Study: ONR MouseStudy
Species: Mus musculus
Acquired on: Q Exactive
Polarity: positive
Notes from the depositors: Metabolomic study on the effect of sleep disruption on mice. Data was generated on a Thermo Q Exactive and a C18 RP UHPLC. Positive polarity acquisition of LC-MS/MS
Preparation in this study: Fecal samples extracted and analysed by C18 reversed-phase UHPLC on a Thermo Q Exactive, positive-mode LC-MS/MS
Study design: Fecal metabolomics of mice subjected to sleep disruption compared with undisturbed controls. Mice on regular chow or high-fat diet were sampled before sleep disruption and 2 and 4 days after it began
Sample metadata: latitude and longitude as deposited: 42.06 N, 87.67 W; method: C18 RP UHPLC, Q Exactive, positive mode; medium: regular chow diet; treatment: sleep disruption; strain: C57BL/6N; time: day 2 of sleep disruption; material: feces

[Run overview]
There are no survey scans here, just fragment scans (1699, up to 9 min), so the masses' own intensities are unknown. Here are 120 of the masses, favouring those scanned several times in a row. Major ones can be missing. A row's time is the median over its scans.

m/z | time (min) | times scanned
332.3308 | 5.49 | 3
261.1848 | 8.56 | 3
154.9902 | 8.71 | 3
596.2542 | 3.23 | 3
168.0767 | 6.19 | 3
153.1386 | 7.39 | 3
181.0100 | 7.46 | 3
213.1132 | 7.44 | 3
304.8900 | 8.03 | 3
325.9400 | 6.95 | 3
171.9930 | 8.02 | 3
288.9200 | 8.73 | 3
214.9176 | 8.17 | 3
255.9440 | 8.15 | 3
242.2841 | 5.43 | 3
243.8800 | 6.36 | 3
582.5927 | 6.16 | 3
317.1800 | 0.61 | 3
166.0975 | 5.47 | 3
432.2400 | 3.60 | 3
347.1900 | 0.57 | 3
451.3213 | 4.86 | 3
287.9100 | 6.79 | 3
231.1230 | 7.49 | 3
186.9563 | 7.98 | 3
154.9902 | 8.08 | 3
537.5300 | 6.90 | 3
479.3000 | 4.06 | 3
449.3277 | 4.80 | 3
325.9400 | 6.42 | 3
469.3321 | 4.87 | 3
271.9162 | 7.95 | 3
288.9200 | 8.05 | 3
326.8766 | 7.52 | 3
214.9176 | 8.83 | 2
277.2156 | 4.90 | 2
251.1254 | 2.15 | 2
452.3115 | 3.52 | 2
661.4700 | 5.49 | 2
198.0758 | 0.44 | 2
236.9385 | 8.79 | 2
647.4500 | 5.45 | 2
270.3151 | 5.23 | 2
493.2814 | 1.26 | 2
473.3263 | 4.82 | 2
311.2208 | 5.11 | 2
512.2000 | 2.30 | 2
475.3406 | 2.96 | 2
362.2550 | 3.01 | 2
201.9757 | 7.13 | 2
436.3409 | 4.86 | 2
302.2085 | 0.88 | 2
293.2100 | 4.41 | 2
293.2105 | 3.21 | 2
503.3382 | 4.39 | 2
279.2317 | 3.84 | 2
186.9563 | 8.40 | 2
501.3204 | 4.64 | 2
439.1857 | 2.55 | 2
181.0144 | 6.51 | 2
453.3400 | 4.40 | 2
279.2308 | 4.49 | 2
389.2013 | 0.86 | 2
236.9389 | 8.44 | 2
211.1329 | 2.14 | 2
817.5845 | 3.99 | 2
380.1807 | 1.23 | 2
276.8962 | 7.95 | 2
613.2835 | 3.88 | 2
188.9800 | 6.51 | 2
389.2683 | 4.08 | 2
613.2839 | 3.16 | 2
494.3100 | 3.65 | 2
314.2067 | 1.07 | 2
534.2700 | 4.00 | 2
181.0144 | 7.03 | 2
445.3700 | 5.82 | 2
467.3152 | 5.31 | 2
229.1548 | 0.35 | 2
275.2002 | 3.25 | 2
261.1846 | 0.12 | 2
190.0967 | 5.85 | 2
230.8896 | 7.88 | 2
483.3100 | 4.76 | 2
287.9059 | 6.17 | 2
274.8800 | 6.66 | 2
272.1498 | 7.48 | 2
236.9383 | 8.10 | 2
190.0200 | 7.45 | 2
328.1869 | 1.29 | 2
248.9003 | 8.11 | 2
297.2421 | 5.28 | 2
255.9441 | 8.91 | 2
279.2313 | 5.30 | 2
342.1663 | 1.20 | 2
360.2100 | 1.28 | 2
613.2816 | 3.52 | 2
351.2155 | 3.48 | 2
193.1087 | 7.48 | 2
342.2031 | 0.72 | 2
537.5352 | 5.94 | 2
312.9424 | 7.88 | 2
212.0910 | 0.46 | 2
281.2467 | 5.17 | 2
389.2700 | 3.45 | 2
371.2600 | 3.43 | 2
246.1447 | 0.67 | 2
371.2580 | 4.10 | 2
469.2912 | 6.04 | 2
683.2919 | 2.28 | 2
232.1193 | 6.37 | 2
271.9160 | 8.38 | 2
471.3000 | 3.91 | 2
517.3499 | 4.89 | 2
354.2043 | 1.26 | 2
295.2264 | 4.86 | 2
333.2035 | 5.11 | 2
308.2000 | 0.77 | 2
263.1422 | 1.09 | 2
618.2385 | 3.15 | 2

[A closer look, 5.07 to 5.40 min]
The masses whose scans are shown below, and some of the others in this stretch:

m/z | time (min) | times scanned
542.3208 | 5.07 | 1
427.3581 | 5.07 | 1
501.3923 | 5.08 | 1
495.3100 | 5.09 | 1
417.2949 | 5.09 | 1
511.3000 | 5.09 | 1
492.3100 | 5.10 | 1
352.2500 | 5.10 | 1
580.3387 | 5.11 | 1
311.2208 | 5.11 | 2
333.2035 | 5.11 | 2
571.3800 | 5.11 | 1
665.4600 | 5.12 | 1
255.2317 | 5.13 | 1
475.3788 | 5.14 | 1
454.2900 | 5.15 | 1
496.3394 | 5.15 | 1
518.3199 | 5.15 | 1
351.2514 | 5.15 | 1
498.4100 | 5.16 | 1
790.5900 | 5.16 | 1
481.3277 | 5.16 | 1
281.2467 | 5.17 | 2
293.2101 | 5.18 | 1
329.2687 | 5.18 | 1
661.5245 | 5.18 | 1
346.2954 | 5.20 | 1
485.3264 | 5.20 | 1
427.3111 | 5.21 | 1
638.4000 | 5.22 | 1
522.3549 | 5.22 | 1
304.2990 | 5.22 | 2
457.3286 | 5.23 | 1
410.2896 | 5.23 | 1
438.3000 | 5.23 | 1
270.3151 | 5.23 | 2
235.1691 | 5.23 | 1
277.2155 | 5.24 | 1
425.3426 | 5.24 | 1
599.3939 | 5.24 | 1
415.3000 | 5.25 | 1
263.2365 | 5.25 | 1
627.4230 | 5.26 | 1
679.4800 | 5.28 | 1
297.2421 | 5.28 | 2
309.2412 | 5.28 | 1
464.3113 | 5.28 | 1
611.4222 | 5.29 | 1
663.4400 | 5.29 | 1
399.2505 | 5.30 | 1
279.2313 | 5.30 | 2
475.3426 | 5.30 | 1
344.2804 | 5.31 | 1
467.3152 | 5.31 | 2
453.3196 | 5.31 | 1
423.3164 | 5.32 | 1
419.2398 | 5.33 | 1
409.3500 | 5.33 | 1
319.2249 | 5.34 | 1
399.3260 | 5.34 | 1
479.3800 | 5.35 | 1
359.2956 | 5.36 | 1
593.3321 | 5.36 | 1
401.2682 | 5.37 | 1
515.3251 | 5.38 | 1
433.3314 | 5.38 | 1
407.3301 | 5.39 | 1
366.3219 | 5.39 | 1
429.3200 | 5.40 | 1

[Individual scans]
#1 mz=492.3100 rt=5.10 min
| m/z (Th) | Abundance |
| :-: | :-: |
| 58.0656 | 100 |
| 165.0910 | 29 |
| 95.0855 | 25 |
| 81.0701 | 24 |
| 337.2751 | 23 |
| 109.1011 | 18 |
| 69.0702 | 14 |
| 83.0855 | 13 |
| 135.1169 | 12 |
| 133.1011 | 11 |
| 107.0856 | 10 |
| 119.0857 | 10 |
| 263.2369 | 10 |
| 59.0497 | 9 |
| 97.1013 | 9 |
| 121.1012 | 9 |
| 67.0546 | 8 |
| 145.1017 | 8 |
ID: Tentative composition C29H43NNaO4+. This ion alone may not settle the call.
Fragment ions: 58.0656: C3H8N+; 59.0497: C3H7O+; 67.0546: C5H7+; 69.0702: C5H9+; 81.0701: C6H9+; 83.0855: C6H11+; 95.0855: C7H11+; 97.1013: C7H13+; 107.0856: C8H11+; 109.1011: C8H13+; 119.0857: C9H11+; 121.1012: C9H13+; 133.1011: C10H13+; 135.1169: C10H15+; 145.1017: C11H13+; 165.0910: C10H13O2+; 337.2751: C21H37O3+

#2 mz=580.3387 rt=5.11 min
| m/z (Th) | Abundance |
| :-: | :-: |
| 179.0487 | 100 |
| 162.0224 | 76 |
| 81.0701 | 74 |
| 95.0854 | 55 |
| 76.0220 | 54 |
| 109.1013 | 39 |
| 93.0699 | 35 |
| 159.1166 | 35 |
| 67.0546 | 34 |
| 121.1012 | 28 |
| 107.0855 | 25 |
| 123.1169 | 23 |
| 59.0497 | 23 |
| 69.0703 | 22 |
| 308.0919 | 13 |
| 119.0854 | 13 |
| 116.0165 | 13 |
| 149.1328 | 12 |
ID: Tentative composition C30H50N3O6S+. Class: Carboxylic acids and derivatives. A better scan would help confirm this.
Fragment ions: 59.0497: C3H7O+; 67.0546: C5H7+; 69.0703: C5H9+; 76.0220: C2H6NS+; 81.0701: C6H9+; 93.0699: C7H9+; 95.0854: C7H11+; 107.0855: C8H11+; 109.1013: C8H13+; 116.0165: C4H6NOS+; 119.0854: C9H11+; 121.1012: C9H13+; 123.1169: C9H15+; 149.1328: C11H17+; 159.1166: C12H15+; 162.0224: C5H8NO3S+

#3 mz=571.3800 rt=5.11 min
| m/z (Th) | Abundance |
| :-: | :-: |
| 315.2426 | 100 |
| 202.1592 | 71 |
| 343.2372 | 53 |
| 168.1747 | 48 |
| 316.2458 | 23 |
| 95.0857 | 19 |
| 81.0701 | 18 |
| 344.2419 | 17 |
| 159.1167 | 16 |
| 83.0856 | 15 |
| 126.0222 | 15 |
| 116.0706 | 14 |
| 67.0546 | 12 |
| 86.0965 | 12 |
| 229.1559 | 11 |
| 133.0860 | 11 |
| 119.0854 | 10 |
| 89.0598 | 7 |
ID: Small ions: 168.1747 C11H22N+, 159.1167 C12H15+, 119.0854 C9H11+, 116.0706 C5H10NO2+, 95.0857 C7H11+, 89.0598 C4H9O2+, 86.0965 C5H12N+, 83.0856 C6H11+, 81.0701 C6H9+, 67.0546 C5H7+.

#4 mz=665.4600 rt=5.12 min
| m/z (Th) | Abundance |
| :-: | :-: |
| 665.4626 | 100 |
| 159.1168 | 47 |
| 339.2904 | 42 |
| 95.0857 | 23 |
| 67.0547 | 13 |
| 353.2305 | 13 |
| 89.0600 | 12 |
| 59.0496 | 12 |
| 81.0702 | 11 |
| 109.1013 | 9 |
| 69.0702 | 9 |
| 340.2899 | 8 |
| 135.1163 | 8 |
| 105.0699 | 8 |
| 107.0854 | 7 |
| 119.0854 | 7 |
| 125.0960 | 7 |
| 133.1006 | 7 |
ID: Tentative composition C36H66NaO9+. A better scan would help confirm this.
Fragment ions: 59.0496: C3H7O+; 67.0547: C5H7+; 69.0702: C5H9+; 81.0702: C6H9+; 95.0857: C7H11+; 105.0699: C8H9+; 107.0854: C8H11+; 109.1013: C8H13+; 119.0854: C9H11+; 125.0960: C8H13O+; 133.1006: C10H13+; 135.1163: C10H15+; 159.1168: C12H15+; 339.2904: C21H39O3+; 665.4626: C36H66NaO9+ (precursor)

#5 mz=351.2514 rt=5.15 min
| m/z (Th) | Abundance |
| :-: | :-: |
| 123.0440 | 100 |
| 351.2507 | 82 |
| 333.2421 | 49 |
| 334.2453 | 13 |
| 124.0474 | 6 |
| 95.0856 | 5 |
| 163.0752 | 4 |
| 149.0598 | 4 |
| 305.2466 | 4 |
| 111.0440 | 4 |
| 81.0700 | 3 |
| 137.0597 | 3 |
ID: Tentative composition C21H35O4+. A better scan would help confirm this.
Fragment ions: 95.0856: C7H11+; 123.0440: C7H7O2+; 163.0752: C10H11O2+; 333.2421: C21H33O3+; 351.2507: C21H35O4+ (precursor)

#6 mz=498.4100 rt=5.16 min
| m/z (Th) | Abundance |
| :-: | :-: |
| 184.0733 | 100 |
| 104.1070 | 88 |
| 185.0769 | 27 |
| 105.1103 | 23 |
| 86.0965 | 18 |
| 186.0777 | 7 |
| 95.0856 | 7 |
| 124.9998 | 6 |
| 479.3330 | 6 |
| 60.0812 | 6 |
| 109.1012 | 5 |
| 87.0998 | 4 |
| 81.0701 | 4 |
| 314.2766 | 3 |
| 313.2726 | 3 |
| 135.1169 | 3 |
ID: Small ions: 109.1012 C8H13+, 104.1070 C5H14NO+, 95.0856 C7H11+, 86.0965 C5H12N+, 60.0812 C3H10N+.

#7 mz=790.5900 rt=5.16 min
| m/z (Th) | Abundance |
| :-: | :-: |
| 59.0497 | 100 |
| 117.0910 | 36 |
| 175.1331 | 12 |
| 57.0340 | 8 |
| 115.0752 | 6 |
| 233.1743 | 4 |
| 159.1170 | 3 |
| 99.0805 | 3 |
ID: Likely CC(O)COC(C)COC(C)COC(C)COC(C)COC(C)COC(C)COC(C)COC(C)COC(C)COC(C)COC(C)COC(C)CO (C39H80O14, [M+NH4]+). Class: Organooxygen compounds.
Ranked candidates for C39H80O14 [M+NH4]+: CC(O)COC(C)COC(C)COC(C)COC(C)COC(C)COC(C)COC(C)COC(C)COC(C)COC(C)COC(C)COC(C)CO: 0.77; not listed: 0.23
Fragment ions: 57.0340: C3H5O+; 59.0497: C3H7O+; 115.0752: C6H11O2+; 117.0910: C6H13O2+; 175.1331: C9H19O3+; 233.1743: C12H25O4+

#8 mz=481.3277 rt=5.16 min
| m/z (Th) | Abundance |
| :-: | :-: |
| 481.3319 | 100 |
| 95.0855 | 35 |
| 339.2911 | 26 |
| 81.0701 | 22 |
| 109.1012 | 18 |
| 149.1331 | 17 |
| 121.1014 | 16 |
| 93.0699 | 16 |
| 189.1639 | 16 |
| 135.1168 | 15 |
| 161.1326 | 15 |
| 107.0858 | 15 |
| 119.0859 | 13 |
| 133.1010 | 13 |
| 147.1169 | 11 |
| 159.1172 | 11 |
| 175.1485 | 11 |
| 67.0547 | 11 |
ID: Candidate ion formulas, none certain: C26H45N2O6+ 0.24. Small ions: 161.1326 C12H17+, 159.1172 C12H15+, 149.1331 C11H17+, 147.1169 C11H15+, 135.1168 C10H15+, 133.1010 C10H13+, 121.1014 C9H13+, 119.0859 C9H11+, 109.1012 C8H13+, 107.0858 C8H11+, 95.0855 C7H11+, 93.0699 C7H9+, 81.0701 C6H9+, 67.0547 C5H7+.

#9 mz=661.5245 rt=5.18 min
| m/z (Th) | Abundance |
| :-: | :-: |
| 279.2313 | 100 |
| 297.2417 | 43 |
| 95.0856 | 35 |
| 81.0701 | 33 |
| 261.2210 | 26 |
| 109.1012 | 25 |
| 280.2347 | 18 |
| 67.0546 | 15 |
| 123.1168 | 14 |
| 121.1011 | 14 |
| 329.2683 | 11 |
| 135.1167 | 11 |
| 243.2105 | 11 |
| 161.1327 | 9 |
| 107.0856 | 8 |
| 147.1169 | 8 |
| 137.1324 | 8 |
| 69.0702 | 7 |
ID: Candidate ion formulas, none certain: C37H73O9+ 0.53. The first would be C37H72O9 as [M+H]+. Assuming C37H73O9+: assigned ions: 329.2683 C19H37O4+, 297.2417 C18H33O3+, 279.2313 C18H31O2+, 261.2210 C18H29O+, 243.2105 C18H27+, 161.1327 C12H17+, 147.1169 C11H15+, 137.1324 C10H17+, 135.1167 C10H15+, 123.1168 C9H15+, 121.1011 C9H13+, 109.1012 C8H13+, 107.0856 C8H11+, 95.0856 C7H11+, 81.0701 C6H9+, 69.0702 C5H9+, 67.0546 C5H7+.

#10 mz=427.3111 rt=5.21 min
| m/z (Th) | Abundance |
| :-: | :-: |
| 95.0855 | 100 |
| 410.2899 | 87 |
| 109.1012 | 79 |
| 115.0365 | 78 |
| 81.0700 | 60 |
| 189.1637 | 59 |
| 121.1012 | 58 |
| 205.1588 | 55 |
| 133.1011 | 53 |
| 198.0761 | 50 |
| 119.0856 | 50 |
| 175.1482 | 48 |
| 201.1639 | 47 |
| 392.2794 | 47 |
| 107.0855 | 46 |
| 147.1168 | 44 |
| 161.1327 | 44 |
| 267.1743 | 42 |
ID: Small ions: 161.1327 C12H17+, 147.1168 C11H15+, 133.1011 C10H13+, 121.1012 C9H13+, 119.0856 C9H11+, 109.1012 C8H13+, 107.0855 C8H11+, 95.0855 C7H11+, 81.0700 C6H9+.

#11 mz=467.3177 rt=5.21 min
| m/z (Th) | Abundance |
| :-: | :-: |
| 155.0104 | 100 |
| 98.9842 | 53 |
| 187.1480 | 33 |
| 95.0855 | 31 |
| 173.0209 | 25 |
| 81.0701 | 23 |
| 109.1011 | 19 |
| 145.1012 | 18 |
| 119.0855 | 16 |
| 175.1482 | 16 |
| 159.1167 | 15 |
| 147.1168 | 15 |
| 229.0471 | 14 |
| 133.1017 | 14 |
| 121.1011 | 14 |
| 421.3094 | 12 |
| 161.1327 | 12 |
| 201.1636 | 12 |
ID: The ion is C30H43O4+. A better scan would help confirm this.
Fragment ions: 81.0701: C6H9+; 95.0855: C7H11+; 109.1011: C8H13+; 119.0855: C9H11+; 121.1011: C9H13+; 133.1017: C10H13+; 145.1012: C11H13+; 147.1168: C11H15+; 159.1167: C12H15+; 161.1327: C12H17+; 175.1482: C13H19+; 187.1480: C14H19+; 201.1636: C15H21+; 421.3094: C29H41O2+

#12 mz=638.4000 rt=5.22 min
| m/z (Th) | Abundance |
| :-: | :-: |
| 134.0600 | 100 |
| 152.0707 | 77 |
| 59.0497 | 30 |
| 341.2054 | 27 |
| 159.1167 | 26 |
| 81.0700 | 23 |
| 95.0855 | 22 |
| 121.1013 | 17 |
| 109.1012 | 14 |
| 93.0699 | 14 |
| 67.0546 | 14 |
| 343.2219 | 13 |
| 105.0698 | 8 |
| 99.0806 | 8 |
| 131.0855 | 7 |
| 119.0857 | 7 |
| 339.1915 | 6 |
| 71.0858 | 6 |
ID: Tentative composition C38H56NO7+. A better scan would help confirm this.
Ranked candidates for C38H55NO7 [M+H]+: CNc1ccccc1C(=O)OC1CC2(C)C(O)CC3(C)C(C(=O)CC4C5(C)CCC(O)C(C)(CO)C5CCC43C)C2CC1(C)C=O: 0.28; CNc1ccccc1C(=O)OC1CC2(C)C(O)CC3(C)C4(C)CCC5C(C)(CO)C(O)CCC5(C)C4CC4OC43C2CC1(C)C=O: 0.11; not listed: 0.61
Fragment ions: 59.0497: C3H7O+; 67.0546: C5H7+; 71.0858: C5H11+; 81.0700: C6H9+; 93.0699: C7H9+; 95.0855: C7H11+; 99.0806: C6H11O+; 105.0698: C8H9+; 109.1012: C8H13+; 119.0857: C9H11+; 121.1013: C9H13+; 131.0855: C10H11+; 134.0600: C8H8NO+; 152.0707: C8H10NO2+; 159.1167: C12H15+

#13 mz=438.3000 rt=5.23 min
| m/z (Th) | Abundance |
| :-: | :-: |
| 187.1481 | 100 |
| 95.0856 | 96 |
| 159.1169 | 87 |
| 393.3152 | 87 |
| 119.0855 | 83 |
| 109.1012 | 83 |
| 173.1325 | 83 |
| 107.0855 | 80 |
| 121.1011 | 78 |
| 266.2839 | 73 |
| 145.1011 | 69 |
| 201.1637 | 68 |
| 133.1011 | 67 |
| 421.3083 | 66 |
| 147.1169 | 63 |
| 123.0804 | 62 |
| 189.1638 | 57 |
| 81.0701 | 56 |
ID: Probably LPE O-16:1, C21H44NO6P, as [M+H]+. A better scan would help confirm this.
Fragment ions: 81.0701: C6H9+; 95.0856: C7H11+; 107.0855: C8H11+; 109.1012: C8H13+; 119.0855: C9H11+; 121.1011: C9H13+; 123.0804: C8H11O+; 133.1011: C10H13+; 145.1011: C11H13+; 147.1169: C11H15+; 159.1169: C12H15+; 173.1325: C13H17+; 187.1481: C14H19+; 189.1638: C14H21+; 201.1637: C15H21+; 266.2839: C18H36N+

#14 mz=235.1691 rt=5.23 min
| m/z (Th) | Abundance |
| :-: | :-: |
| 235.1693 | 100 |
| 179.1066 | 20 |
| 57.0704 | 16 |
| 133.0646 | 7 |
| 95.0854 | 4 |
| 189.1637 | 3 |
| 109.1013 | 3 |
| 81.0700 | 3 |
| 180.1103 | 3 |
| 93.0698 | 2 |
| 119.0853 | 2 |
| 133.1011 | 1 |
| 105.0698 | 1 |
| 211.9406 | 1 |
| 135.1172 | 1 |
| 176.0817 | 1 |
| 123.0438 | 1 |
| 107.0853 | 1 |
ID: [M+H]+ of C15H22O2; probably 3,5-Ditert-butyl-4-hydroxybenzaldehyde, CC(C)(C)c1cc(C=O)cc(C(C)(C)C)c1O or a near isomer.
Ranked candidates for C15H22O2 [M+H]+: 3,5-Ditert-butyl-4-hydroxybenzaldehyde, CC(C)(C)c1cc(C=O)cc(C(C)(C)C)c1O: 0.37; 3,5-Di-tert-butylsalicylaldehyde, CC(C)(C)c1cc(C=O)c(O)c(C(C)(C)C)c1: 0.09; not listed: 0.54
Fragment ions: 57.0704: C4H9+; 81.0700: C6H9+; 93.0698: C7H9+; 95.0854: C7H11+; 105.0698: C8H9+; 107.0853: C8H11+; 109.1013: C8H13+; 119.0853: C9H11+; 123.0438: C7H7O2+; 133.0646: C9H9O+; 133.1011: C10H13+; 135.1172: C10H15+; 179.1066: C11H15O2+; 189.1637: C14H21+; 235.1693: C15H23O2+ (precursor)

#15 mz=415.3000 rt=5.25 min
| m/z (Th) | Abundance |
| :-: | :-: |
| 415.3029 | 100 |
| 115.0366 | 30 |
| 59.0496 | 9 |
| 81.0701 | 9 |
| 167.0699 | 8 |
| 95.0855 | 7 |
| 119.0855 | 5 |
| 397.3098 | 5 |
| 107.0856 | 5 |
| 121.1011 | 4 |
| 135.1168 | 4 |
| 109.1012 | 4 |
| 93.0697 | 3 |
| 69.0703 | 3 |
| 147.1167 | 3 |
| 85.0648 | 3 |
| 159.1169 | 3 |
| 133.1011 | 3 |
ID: Small ions: 159.1169 C12H15+, 147.1167 C11H15+, 135.1168 C10H15+, 133.1011 C10H13+, 121.1011 C9H13+, 119.0855 C9H11+, 109.1012 C8H13+, 107.0856 C8H11+, 95.0855 C7H11+, 93.0697 C7H9+, 81.0701 C6H9+, 69.0703 C5H9+, 59.0496 C3H7O+.

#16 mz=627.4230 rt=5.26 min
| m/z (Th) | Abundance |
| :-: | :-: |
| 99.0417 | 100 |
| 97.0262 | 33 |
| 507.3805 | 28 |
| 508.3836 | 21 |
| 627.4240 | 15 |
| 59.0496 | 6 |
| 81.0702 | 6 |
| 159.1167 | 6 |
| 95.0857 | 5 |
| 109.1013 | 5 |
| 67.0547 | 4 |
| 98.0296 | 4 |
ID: Tentative composition C36H60NaO7+. This ion alone may not settle the call.
Fragment ions: 59.0496: C3H7O+; 81.0702: C6H9+; 95.0857: C7H11+; 97.0262: C3H6NaO2+; 99.0417: C3H8NaO2+; 109.1013: C8H13+; 159.1167: C12H15+; 627.4240: C36H60NaO7+ (precursor)

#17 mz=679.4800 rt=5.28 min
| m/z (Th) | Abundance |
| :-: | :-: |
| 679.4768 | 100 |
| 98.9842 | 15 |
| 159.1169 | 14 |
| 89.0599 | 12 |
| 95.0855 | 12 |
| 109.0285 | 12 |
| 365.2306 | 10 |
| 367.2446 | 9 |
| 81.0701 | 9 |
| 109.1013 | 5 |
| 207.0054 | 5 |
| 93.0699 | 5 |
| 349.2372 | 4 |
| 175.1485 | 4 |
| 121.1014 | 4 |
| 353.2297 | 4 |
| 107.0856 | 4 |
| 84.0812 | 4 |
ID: Small ions: 159.1169 C12H15+, 121.1014 C9H13+, 109.1013 C8H13+, 107.0856 C8H11+, 95.0855 C7H11+, 93.0699 C7H9+, 89.0599 C4H9O2+, 84.0812 C5H10N+, 81.0701 C6H9+.

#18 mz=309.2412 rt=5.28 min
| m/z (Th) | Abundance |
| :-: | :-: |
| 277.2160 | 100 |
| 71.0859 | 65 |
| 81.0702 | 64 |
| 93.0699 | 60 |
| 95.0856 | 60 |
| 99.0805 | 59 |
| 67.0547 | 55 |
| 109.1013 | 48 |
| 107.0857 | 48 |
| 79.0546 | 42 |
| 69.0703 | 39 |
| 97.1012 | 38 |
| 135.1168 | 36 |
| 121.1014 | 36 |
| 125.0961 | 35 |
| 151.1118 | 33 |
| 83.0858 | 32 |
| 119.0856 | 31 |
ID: Probably FA 18:3;O methyl ester, C19H32O3, as [M+H]+.
Fragment ions: 67.0547: C5H7+; 69.0703: C5H9+; 71.0859: C5H11+; 79.0546: C6H7+; 81.0702: C6H9+; 83.0858: C6H11+; 93.0699: C7H9+; 95.0856: C7H11+; 97.1012: C7H13+; 99.0805: C6H11O+; 107.0857: C8H11+; 109.1013: C8H13+; 119.0856: C9H11+; 121.1014: C9H13+; 125.0961: C8H13O+; 135.1168: C10H15+; 151.1118: C10H15O+; 277.2160: C18H29O2+

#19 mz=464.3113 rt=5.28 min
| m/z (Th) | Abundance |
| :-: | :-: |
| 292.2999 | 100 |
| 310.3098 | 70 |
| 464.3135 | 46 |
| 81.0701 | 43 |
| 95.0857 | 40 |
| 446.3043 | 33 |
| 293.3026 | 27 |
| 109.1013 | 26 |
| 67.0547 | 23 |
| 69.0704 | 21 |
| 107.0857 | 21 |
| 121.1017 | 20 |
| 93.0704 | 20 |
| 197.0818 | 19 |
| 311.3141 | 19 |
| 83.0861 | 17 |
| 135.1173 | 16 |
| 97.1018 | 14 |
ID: A weak lead: LPE O-18:2, C23H46NO6P, [M+H]+.
Fragment ions: 67.0547: C5H7+; 69.0704: C5H9+; 81.0701: C6H9+; 83.0861: C6H11+; 93.0704: C7H9+; 95.0857: C7H11+; 97.1018: C7H13+; 107.0857: C8H11+; 109.1013: C8H13+; 121.1017: C9H13+; 135.1173: C10H15+; 292.2999: C20H38N+; 310.3098: C20H40NO+; 446.3043: C23H45NO5P+; 464.3135: C23H47NO6P+ (precursor)

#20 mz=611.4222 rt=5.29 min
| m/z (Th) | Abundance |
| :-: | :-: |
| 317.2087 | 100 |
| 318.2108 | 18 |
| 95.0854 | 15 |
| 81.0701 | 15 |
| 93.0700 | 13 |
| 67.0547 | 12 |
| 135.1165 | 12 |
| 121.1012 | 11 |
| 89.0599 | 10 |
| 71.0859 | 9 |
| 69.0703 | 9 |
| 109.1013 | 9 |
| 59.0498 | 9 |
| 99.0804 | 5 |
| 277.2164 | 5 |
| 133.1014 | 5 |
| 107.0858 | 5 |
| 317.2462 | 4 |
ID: Tentative composition C36H60NaO6+. This ion alone may not settle the call.
Fragment ions: 59.0498: C3H7O+; 67.0547: C5H7+; 69.0703: C5H9+; 71.0859: C5H11+; 81.0701: C6H9+; 93.0700: C7H9+; 95.0854: C7H11+; 99.0804: C6H11O+; 107.0858: C8H11+; 109.1013: C8H13+; 121.1012: C9H13+; 133.1014: C10H13+; 135.1165: C10H15+; 277.2164: C18H29O2+

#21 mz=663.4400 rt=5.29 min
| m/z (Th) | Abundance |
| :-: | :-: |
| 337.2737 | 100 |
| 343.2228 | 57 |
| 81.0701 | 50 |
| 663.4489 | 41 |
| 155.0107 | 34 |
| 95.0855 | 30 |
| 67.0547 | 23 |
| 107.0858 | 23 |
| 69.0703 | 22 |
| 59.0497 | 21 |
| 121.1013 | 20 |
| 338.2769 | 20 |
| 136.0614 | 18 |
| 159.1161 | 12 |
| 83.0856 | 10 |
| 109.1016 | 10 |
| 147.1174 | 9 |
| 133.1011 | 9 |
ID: Small ions: 147.1174 C11H15+, 133.1011 C10H13+, 121.1013 C9H13+, 109.1016 C8H13+, 107.0858 C8H11+, 95.0855 C7H11+, 83.0856 C6H11+, 81.0701 C6H9+, 69.0703 C5H9+, 67.0547 C5H7+, 59.0497 C3H7O+.

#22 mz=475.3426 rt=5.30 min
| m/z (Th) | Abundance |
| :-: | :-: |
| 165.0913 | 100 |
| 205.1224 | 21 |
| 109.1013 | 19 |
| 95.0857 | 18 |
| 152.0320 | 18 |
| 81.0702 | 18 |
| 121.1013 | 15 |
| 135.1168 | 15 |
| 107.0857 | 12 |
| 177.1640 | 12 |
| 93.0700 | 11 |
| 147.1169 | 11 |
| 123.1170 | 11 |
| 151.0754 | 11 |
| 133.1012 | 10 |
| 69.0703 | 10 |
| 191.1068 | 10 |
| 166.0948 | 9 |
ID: The ion is C29H47O5+. A better scan would help confirm this.
Fragment ions: 69.0703: C5H9+; 81.0702: C6H9+; 93.0700: C7H9+; 95.0857: C7H11+; 107.0857: C8H11+; 109.1013: C8H13+; 121.1013: C9H13+; 123.1170: C9H15+; 133.1012: C10H13+; 135.1168: C10H15+; 147.1169: C11H15+; 151.0754: C9H11O2+; 165.0913: C10H13O2+; 177.1640: C13H21+; 191.1068: C12H15O2+; 205.1224: C13H17O2+

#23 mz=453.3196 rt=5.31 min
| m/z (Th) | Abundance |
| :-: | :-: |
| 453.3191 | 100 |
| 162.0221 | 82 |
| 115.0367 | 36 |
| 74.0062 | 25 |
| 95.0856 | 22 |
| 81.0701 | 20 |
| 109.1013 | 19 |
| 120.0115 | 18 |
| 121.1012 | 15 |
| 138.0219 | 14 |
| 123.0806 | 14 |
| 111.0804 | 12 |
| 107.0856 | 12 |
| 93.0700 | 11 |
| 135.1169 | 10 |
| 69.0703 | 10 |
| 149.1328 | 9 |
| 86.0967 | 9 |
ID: Small ions: 149.1328 C11H17+, 135.1169 C10H15+, 121.1012 C9H13+, 109.1013 C8H13+, 107.0856 C8H11+, 95.0856 C7H11+, 93.0700 C7H9+, 86.0967 C5H12N+, 81.0701 C6H9+, 69.0703 C5H9+.

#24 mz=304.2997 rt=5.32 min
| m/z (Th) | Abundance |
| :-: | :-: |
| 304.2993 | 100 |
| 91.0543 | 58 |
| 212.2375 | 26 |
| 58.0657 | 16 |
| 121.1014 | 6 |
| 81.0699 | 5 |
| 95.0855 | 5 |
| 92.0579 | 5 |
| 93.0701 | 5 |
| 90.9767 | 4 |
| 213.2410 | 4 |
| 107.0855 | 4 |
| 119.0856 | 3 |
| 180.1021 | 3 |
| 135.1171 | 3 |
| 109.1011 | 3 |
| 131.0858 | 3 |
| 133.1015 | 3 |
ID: [M]+ of C21H38N; probably Benzododecinium, CCCCCCCCCCCC[N+](C)(C)Cc1ccccc1 or a near isomer. Class: Benzene and substituted derivatives.
Fragment ions: 58.0657: C3H8N+; 81.0699: C6H9+; 91.0543: C7H7+; 93.0701: C7H9+; 95.0855: C7H11+; 107.0855: C8H11+; 109.1011: C8H13+; 119.0856: C9H11+; 121.1014: C9H13+; 131.0858: C10H11+; 133.1015: C10H13+; 135.1171: C10H15+; 212.2375: C14H30N+; 304.2993: C21H38N+ (precursor)

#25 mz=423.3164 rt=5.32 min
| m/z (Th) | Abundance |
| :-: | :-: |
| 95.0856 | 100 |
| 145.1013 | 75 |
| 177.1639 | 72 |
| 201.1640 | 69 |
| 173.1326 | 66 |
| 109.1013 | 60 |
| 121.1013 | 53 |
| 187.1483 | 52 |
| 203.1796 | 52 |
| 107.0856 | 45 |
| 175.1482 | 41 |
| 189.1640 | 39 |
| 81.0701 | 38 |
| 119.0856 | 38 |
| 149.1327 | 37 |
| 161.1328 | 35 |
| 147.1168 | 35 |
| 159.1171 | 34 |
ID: Small ions: 173.1326 C13H17+, 161.1328 C12H17+, 159.1171 C12H15+, 149.1327 C11H17+, 147.1168 C11H15+, 145.1013 C11H13+, 121.1013 C9H13+, 119.0856 C9H11+, 109.1013 C8H13+, 107.0856 C8H11+, 95.0856 C7H11+, 81.0701 C6H9+.

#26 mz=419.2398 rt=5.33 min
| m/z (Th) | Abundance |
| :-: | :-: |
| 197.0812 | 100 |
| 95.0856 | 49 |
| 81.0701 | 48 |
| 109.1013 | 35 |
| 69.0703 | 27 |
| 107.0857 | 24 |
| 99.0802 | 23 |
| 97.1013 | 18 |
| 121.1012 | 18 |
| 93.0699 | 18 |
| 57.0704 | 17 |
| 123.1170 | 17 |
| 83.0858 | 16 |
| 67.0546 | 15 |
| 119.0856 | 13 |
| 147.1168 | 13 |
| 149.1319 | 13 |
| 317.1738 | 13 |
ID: C24H35O6+; most likely C24H34O6 as [M+H]+. No structure assigned.
Fragment ions: 57.0704: C4H9+; 67.0546: C5H7+; 69.0703: C5H9+; 81.0701: C6H9+; 83.0858: C6H11+; 93.0699: C7H9+; 95.0856: C7H11+; 97.1013: C7H13+; 99.0802: C6H11O+; 107.0857: C8H11+; 109.1013: C8H13+; 119.0856: C9H11+; 121.1012: C9H13+; 123.1170: C9H15+; 147.1168: C11H15+; 149.1319: C11H17+; 197.0812: C10H13O4+; 317.1738: C19H25O4+

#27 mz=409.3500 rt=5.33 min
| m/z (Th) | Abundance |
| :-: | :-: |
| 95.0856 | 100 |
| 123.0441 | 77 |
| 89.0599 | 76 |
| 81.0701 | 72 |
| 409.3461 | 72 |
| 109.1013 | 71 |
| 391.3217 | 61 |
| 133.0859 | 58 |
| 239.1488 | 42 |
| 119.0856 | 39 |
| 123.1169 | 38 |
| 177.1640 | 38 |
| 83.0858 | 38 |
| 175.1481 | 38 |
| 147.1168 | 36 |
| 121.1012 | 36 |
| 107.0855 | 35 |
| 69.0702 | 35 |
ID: Tentative composition C29H45O+.
Fragment ions: 69.0702: C5H9+; 81.0701: C6H9+; 83.0858: C6H11+; 95.0856: C7H11+; 107.0855: C8H11+; 109.1013: C8H13+; 119.0856: C9H11+; 121.1012: C9H13+; 123.1169: C9H15+; 147.1168: C11H15+; 175.1481: C13H19+; 177.1640: C13H21+; 409.3461: C29H45O+ (precursor)

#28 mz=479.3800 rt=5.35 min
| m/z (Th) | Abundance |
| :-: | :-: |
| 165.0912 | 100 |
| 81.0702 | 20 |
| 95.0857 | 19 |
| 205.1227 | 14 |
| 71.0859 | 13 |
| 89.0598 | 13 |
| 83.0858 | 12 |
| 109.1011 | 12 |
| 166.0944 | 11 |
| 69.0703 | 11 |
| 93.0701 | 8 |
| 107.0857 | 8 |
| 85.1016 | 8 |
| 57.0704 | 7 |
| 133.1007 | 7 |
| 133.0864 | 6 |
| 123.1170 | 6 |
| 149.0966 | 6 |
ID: Small ions: 123.1170 C9H15+, 109.1011 C8H13+, 107.0857 C8H11+, 95.0857 C7H11+, 93.0701 C7H9+, 89.0598 C4H9O2+, 85.1016 C6H13+, 83.0858 C6H11+, 81.0702 C6H9+, 71.0859 C5H11+, 69.0703 C5H9+, 57.0704 C4H9+.

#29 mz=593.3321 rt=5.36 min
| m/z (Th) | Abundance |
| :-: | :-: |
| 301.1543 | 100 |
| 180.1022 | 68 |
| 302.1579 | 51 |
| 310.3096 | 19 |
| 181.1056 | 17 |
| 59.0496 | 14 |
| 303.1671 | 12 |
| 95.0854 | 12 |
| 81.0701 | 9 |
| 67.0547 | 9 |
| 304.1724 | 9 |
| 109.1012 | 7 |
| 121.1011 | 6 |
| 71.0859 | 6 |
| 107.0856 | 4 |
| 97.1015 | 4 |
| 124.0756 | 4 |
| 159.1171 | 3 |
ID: Tentative composition C33H45N4O6+. Class: Tetrapyrroles and derivatives.
Fragment ions: 59.0496: C3H7O+; 67.0547: C5H7+; 71.0859: C5H11+; 81.0701: C6H9+; 95.0854: C7H11+; 109.1012: C8H13+; 121.1011: C9H13+; 180.1022: C10H14NO2+; 301.1543: C17H21N2O3+; 303.1671: C12H23N4O5+

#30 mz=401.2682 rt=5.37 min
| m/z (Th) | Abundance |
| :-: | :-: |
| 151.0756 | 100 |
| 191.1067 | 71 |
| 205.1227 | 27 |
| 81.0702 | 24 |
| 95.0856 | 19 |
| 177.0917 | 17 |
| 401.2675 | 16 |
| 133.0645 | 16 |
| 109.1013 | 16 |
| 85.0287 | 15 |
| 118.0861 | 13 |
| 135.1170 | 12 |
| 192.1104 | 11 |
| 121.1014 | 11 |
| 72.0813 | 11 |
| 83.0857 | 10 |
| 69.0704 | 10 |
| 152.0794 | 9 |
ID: C23H38NaO4+; most likely C23H38O4 as [M+Na]+. No structure assigned. This ion alone may not settle the call.
Fragment ions: 69.0704: C5H9+; 81.0702: C6H9+; 83.0857: C6H11+; 85.0287: C4H5O2+; 95.0856: C7H11+; 109.1013: C8H13+; 121.1014: C9H13+; 133.0645: C9H9O+; 135.1170: C10H15+; 151.0756: C9H11O2+; 177.0917: C11H13O2+; 191.1067: C12H15O2+; 205.1227: C13H17O2+; 401.2675: C23H38NaO4+ (precursor)

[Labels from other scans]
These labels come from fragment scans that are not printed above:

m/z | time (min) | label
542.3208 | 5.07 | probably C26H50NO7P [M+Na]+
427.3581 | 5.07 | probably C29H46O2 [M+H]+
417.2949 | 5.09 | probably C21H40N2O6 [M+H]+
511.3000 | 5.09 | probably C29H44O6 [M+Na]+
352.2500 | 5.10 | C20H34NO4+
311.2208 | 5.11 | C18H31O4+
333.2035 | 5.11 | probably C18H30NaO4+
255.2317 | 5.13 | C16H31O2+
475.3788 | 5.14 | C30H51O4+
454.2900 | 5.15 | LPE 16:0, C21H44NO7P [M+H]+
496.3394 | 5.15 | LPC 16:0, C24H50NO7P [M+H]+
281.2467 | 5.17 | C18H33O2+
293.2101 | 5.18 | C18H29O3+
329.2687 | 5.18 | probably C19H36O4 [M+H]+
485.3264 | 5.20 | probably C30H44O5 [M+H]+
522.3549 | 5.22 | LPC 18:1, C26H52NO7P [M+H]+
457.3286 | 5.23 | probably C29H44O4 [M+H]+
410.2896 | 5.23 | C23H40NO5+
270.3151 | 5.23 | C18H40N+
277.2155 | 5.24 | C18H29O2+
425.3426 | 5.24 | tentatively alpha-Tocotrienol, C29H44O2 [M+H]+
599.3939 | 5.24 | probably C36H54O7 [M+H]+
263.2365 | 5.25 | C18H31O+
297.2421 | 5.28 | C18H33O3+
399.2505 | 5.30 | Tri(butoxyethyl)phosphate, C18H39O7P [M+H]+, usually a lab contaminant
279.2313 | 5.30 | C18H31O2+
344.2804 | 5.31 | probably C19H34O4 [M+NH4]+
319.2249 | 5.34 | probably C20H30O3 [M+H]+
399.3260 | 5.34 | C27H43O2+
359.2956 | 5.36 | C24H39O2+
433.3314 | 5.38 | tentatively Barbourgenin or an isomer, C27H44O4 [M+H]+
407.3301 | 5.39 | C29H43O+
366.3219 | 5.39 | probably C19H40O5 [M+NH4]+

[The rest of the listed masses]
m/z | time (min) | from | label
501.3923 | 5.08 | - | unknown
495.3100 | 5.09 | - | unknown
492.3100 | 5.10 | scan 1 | tentatively C29H43NNaO4+
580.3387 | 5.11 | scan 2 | tentatively C30H50N3O6S+
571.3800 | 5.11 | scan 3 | unknown
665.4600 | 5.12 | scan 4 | tentatively C36H66NaO9+
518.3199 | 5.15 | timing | probably [M+Na]+ of the molecule that gives 496.3394 (LPC 16:0)
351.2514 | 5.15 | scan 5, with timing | tentatively C21H35O4+, though it may just be [M+Na]+ of the molecule that gives 329.2687 (C19H36O4)
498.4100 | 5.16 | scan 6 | unknown
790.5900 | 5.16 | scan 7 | likely CC(O)COC(C)COC(C)COC(C)COC(C)COC(C)COC(C)COC(C)COC(C)COC(C)COC(C)COC(C)COC(C)CO, C39H80O14 [M+NH4]+, usually a lab contaminant
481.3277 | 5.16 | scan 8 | unknown
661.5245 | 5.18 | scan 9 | unknown
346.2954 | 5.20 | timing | probably [M+NH4]+ of the molecule that gives 329.2687 (C19H36O4)
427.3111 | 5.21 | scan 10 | unknown
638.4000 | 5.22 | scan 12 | tentatively C38H56NO7+
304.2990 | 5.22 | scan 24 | likely Benzododecinium or an isomer, C21H38N [M]+, usually a lab contaminant
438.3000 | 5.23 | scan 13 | likely LPE O-16:1, C21H44NO6P [M+H]+
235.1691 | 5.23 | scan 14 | likely 3,5-Ditert-butyl-4-hydroxybenzaldehyde or an isomer, C15H22O2 [M+H]+, usually a lab contaminant
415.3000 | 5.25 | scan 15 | unknown
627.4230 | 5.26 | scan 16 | tentatively C36H60NaO7+
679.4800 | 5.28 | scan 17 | unknown
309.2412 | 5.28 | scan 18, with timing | likely FA 18:3;O methyl ester, C19H32O3 [M+H]+, though it may just be [M+H-H2O]+ of the molecule that gives 344.2804 (C19H34O4)
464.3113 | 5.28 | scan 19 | tentatively LPE O-18:2, C23H46NO6P [M+H]+
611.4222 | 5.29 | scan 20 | tentatively C36H60NaO6+
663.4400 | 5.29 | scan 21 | unknown
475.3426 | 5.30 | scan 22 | probably C29H47O5+
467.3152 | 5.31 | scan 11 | probably C30H43O4+
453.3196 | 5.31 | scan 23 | unknown
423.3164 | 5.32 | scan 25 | unknown
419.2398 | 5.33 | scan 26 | probably C24H34O6 [M+H]+
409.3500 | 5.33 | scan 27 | tentatively C29H45O+
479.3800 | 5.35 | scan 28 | unknown
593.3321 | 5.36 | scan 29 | tentatively C33H45N4O6+
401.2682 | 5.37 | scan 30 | probably C23H38O4 [M+Na]+
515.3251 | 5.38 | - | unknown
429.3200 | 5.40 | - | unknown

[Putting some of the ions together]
- At 5.15 min, 2 masses probably come from one molecule, LPC 16:0 (C24H50NO7P): 496.3394 [M+H]+ and 518.3199 [M+Na]+.
- At 5.18 min, 2 masses probably come from one molecule, C19H36O4: 329.2687 [M+H]+ and 346.2954 [M+NH4]+.